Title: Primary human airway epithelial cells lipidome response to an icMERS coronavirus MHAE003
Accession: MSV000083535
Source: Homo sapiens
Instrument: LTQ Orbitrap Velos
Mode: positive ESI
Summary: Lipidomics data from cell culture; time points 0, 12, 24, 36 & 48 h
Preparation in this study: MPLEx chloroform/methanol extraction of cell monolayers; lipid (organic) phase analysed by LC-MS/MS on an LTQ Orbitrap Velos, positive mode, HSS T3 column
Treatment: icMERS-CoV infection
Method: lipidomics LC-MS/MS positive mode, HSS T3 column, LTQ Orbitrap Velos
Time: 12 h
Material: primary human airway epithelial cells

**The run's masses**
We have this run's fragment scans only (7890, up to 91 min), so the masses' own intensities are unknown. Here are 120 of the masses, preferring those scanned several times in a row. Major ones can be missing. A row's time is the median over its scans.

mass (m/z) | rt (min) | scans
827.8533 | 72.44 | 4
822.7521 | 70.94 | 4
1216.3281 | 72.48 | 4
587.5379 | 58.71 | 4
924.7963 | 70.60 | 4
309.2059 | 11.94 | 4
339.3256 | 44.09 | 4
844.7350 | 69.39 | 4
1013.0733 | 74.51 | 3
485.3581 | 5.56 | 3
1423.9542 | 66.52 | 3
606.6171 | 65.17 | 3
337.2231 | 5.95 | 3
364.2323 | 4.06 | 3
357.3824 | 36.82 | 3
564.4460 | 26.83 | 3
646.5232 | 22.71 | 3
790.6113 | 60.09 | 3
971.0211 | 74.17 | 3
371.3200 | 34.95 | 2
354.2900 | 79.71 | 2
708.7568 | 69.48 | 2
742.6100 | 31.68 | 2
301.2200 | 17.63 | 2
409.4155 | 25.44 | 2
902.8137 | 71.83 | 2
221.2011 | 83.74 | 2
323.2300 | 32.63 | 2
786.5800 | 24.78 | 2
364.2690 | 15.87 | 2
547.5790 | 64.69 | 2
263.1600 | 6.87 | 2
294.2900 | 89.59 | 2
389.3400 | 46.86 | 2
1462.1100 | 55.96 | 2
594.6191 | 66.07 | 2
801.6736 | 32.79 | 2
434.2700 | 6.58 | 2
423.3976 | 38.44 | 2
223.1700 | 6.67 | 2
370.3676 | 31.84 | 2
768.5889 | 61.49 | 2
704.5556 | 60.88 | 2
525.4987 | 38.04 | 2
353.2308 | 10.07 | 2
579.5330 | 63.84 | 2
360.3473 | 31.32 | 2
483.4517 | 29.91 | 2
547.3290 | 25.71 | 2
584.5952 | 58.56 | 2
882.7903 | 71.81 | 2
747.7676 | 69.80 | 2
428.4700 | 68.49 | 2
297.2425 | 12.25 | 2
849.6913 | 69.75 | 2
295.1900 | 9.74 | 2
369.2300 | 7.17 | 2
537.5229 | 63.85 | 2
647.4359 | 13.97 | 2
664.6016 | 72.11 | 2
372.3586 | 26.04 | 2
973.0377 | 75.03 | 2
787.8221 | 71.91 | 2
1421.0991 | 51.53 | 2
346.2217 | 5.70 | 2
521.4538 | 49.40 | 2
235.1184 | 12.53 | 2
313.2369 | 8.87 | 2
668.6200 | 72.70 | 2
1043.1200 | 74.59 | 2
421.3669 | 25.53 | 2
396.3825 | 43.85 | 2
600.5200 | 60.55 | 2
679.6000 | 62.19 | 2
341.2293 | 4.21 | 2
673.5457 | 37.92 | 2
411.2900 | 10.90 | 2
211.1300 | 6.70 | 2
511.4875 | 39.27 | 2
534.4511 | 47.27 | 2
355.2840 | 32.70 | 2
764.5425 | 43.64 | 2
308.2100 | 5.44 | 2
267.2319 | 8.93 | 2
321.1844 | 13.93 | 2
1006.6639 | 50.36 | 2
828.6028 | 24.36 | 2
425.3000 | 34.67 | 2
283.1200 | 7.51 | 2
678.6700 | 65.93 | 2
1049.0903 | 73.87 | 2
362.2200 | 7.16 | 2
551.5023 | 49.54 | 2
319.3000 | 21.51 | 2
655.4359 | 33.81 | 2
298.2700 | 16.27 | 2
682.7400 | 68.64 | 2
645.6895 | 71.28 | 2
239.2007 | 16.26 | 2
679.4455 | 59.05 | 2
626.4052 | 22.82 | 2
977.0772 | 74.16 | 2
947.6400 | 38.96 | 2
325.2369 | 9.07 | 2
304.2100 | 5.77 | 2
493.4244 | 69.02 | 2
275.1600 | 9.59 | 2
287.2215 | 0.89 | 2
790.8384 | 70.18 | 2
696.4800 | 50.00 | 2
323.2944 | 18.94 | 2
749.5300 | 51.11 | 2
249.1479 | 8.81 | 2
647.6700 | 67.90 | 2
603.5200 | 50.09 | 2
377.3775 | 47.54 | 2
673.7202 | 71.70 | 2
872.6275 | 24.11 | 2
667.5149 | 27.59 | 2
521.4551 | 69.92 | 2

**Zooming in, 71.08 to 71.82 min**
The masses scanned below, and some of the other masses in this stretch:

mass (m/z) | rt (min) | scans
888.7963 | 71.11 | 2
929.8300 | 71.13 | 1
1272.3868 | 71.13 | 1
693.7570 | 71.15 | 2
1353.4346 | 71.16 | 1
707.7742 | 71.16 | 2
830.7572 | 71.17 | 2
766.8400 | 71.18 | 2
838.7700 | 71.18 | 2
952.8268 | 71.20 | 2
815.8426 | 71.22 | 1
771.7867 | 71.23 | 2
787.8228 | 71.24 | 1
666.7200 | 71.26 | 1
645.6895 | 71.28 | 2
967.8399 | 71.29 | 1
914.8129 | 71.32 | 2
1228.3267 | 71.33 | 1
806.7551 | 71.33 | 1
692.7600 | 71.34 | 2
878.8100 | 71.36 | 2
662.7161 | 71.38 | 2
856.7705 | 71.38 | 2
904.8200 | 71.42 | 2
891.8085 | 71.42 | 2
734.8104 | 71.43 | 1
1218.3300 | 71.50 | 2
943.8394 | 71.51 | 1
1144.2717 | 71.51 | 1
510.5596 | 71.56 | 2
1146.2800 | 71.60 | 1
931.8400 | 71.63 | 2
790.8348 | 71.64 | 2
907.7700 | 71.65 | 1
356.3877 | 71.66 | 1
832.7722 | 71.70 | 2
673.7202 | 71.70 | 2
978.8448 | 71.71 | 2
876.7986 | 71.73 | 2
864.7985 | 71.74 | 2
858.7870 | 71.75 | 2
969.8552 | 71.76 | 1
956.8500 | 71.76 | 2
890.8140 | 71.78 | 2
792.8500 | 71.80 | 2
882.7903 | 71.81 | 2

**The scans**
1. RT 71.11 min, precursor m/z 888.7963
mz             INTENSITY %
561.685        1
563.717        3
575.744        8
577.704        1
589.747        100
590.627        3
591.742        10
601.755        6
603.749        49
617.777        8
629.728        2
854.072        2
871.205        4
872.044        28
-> The ion is C56H106NO6+. This scan alone may not settle the call.

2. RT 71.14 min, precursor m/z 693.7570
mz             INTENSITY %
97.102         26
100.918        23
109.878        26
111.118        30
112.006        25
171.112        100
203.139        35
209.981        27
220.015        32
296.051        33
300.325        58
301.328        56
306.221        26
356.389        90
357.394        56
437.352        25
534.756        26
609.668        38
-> By mass alone: 111.118 C8H15+, 97.102 C7H13+.

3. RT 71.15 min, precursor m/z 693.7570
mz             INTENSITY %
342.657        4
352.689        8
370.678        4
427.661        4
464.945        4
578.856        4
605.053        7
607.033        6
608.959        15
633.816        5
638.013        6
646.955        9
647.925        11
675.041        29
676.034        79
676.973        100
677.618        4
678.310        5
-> Likely inorganic or metal-containing ion.

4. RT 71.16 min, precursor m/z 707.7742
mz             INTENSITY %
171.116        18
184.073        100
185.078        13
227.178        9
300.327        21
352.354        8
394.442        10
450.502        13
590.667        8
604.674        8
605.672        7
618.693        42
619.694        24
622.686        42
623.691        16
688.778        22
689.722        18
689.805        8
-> By mass alone: 171.116 C13H15+.

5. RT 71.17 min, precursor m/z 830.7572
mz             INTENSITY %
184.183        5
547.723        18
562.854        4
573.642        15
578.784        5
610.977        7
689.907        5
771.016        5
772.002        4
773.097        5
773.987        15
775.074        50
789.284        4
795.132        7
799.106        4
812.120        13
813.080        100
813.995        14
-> Ion formula probably C53H100NO5+. This scan alone may not settle the call.

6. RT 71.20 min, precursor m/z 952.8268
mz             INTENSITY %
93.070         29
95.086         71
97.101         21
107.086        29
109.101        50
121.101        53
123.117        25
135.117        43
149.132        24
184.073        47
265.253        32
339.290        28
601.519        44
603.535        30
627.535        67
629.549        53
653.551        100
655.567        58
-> Lipid: TG 58:6 (C61H106O6, [M+NH4]+).
Annotated peaks:
- 93.070 = C7H9+
- 95.086 = C7H11+
- 97.101 = C7H13+
- 107.086 = C8H11+
- 109.101 = C8H13+
- 121.101 = C9H13+
- 123.117 = C9H15+
- 135.117 = C10H15+
- 149.132 = C11H17+
- 265.253 = C18H33O+
- 339.290 = C21H39O3+
- 601.519 = C39H69O4+
- 603.535 = C39H71O4+
- 627.535 = C41H71O4+
- 629.549 = C41H73O4+
- 653.551 = C43H73O4+
- 655.567 = C43H75O4+

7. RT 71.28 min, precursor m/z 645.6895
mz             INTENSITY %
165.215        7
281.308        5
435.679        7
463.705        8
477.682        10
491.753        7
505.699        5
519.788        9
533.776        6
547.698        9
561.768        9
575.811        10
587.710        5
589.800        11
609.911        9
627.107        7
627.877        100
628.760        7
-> Likely inorganic or metal-containing ion.

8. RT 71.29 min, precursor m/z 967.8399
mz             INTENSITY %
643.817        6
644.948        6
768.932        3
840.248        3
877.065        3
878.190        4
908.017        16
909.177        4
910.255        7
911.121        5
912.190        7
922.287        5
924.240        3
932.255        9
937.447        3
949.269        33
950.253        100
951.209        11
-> Ion formula probably C61H111N2O6+. Another ion of the same compound would help confirm this.

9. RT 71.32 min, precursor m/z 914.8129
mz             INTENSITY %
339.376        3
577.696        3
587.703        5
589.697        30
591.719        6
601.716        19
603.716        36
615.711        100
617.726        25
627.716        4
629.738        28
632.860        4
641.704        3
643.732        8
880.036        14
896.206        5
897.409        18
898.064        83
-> Ion formula probably C58H108NO6+.

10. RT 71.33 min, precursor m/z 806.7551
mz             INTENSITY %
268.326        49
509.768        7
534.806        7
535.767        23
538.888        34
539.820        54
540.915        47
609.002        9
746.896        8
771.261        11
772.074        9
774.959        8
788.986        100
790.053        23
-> Ion formula probably C51H100NO5+. This scan alone may not settle the call.

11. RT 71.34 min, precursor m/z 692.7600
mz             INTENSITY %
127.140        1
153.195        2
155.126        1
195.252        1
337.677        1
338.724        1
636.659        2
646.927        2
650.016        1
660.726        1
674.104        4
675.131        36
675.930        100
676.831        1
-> Likely inorganic or metal-containing ion.

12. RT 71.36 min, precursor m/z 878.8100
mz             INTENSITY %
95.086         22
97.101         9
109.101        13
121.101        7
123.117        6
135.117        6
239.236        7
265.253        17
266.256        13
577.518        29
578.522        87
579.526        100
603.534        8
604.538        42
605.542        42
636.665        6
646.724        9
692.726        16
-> Ion formula probably C55H106NO6+. The selected precursor is its M+2 isotope peak.

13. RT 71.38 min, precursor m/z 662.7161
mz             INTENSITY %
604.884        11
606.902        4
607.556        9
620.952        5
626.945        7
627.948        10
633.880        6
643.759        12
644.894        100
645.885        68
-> Likely inorganic or metal-containing ion.

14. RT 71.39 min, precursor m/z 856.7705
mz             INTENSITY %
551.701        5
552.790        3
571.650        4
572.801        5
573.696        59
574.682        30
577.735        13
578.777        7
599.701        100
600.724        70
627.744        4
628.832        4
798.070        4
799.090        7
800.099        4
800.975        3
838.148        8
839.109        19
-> Ion formula probably C55H102NO5+. This scan alone may not settle the call.

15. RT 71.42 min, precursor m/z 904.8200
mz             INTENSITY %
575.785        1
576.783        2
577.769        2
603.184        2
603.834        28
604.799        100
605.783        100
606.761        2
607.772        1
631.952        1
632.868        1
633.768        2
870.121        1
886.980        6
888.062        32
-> Ion formula probably C57H108NO6+. The selected precursor is its M+2 isotope peak.

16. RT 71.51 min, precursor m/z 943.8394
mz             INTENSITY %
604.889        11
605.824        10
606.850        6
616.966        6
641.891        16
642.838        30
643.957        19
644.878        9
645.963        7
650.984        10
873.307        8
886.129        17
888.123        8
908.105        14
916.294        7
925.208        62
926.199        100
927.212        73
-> Ion formula probably C59H111N2O6+. Another ion of the same compound would help confirm this. Some main peaks are unassigned, so the spectrum may be mixed.

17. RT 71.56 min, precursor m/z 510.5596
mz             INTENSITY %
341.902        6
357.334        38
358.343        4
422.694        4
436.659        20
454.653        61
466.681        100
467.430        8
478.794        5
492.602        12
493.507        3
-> The ion is C34H72NO+. This scan alone may not settle the call.

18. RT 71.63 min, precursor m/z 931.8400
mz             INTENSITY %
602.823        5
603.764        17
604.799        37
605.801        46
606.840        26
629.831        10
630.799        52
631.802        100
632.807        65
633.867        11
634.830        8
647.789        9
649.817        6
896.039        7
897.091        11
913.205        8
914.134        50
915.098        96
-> Ion formula probably C58H111N2O6+. Another ion of the same compound would help confirm this.

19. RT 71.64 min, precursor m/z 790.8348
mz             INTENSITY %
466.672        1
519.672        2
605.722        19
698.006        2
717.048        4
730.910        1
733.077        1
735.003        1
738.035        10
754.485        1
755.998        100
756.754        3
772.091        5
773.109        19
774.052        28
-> Ion formula probably C53H108NO2+. This scan alone may not settle the call. Some main peaks are unassigned, so the spectrum may be mixed.

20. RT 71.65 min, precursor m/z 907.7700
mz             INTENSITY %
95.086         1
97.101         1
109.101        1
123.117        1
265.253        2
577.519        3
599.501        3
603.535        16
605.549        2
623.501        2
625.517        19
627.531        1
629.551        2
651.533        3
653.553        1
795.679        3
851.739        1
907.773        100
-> Ion formula probably C57H104NaO6+.
Annotated peaks:
- 95.086 = C7H11+
- 97.101 = C7H13+
- 109.101 = C8H13+
- 123.117 = C9H15+
- 265.253 = C18H33O+
- 623.501 = C39H68NaO4+
- 627.531 = C39H72NaO4+
- 651.533 = C41H72NaO4+
- 653.553 = C43H73O4+
- 907.773 = precursor

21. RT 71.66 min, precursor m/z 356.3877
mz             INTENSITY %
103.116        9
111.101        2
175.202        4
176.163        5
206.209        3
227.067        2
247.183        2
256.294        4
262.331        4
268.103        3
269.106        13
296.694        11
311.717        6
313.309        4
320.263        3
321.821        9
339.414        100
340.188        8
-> Ion formula probably C23H50NO+. This scan alone may not settle the call. Some main peaks are unassigned, so the spectrum may be mixed.

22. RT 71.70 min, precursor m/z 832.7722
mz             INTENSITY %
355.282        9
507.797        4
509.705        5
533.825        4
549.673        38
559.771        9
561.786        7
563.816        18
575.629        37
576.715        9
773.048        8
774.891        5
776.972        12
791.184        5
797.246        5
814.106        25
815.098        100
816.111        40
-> Ion formula probably C53H102NO5+. This scan alone may not settle the call.

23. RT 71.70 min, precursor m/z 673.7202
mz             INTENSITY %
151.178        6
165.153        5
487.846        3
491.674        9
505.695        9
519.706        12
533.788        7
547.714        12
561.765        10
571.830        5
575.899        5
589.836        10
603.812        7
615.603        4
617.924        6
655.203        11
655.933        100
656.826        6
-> Likely inorganic or metal-containing ion.

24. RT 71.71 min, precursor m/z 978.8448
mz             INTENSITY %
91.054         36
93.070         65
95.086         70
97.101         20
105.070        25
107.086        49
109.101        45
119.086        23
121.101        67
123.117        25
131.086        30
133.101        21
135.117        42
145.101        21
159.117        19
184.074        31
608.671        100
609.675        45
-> Level 4: C63H112NO6+.
Annotated peaks:
- 91.054 = C7H7+
- 93.070 = C7H9+
- 95.086 = C7H11+
- 97.101 = C7H13+
- 105.070 = C8H9+
- 107.086 = C8H11+
- 109.101 = C8H13+
- 119.086 = C9H11+
- 121.101 = C9H13+
- 123.117 = C9H15+
- 131.086 = C10H11+
- 133.101 = C10H13+
- 135.117 = C10H15+
- 145.101 = C11H13+
- 159.117 = C12H15+
- 608.671 = C41H86NO+

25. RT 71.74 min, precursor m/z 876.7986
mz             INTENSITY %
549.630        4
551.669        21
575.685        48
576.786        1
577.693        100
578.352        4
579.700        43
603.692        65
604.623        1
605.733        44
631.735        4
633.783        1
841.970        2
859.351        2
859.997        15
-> The ion is C55H106NO6+. This scan alone may not settle the call.

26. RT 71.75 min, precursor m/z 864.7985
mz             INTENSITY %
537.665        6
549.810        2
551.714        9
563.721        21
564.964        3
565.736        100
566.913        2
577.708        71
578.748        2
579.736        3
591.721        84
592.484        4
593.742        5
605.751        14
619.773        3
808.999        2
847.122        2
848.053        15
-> Ion formula probably C54H106NO6+. This scan alone may not settle the call.

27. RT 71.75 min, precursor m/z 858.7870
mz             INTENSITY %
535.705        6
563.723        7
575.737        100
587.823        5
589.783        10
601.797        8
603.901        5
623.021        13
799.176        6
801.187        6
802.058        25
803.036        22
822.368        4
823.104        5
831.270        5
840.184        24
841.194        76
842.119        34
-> Ion formula probably C55H104NO5+. This scan alone may not settle the call.

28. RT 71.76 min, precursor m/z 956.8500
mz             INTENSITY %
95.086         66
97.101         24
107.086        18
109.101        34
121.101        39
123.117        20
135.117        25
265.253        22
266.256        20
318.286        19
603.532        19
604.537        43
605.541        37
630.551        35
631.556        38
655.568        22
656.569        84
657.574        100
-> Ion formula probably C61H112NO6+. The selected precursor is its M+2 isotope peak.

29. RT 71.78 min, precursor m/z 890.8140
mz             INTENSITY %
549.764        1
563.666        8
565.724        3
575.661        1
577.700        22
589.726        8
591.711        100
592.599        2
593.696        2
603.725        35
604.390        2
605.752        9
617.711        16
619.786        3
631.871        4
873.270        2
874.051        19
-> The ion is C56H108NO6+. This scan alone may not settle the call.

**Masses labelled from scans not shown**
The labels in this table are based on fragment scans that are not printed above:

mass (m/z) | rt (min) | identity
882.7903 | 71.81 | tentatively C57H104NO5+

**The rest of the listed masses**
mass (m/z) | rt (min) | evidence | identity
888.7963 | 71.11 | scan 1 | probably C56H106NO6+
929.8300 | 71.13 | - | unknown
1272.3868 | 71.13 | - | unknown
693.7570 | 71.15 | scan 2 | unknown
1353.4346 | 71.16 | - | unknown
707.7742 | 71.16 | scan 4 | unknown
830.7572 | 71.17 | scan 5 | tentatively C53H100NO5+
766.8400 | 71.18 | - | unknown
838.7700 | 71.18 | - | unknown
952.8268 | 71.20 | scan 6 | TG 58:6, C61H106O6 [M+NH4]+
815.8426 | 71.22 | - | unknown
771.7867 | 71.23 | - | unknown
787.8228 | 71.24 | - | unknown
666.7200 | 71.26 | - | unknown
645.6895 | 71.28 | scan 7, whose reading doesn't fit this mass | unknown
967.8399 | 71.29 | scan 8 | tentatively C61H111N2O6+
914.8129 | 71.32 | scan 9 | tentatively C58H108NO6+
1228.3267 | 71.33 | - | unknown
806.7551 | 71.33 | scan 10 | tentatively C51H100NO5+
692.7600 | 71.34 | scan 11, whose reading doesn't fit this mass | unknown
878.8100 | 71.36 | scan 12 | perhaps an isotope peak of C55H106NO6+
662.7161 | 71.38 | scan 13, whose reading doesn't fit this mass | unknown
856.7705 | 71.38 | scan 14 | tentatively C55H102NO5+
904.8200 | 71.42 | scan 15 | perhaps an isotope peak of C57H108NO6+
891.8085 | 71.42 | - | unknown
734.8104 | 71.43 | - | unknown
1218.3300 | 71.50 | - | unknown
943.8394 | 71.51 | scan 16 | tentatively C59H111N2O6+ (the spectrum may be mixed)
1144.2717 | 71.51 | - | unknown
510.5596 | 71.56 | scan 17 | probably C34H72NO+
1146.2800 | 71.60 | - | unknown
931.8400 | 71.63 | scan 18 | tentatively C58H111N2O6+
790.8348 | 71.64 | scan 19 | tentatively C53H108NO2+ (the spectrum may be mixed)
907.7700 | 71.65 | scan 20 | tentatively C57H104NaO6+
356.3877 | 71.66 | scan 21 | tentatively C23H50NO+ (the spectrum may be mixed)
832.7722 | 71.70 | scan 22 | tentatively C53H102NO5+
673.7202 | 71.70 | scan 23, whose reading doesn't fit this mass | unknown
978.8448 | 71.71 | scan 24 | C63H112NO6+
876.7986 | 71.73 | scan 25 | probably C55H106NO6+
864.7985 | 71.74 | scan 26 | tentatively C54H106NO6+
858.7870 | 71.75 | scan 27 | tentatively C55H104NO5+
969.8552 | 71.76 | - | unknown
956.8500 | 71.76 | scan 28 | perhaps an isotope peak of C61H112NO6+
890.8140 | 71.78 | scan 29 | probably C56H108NO6+
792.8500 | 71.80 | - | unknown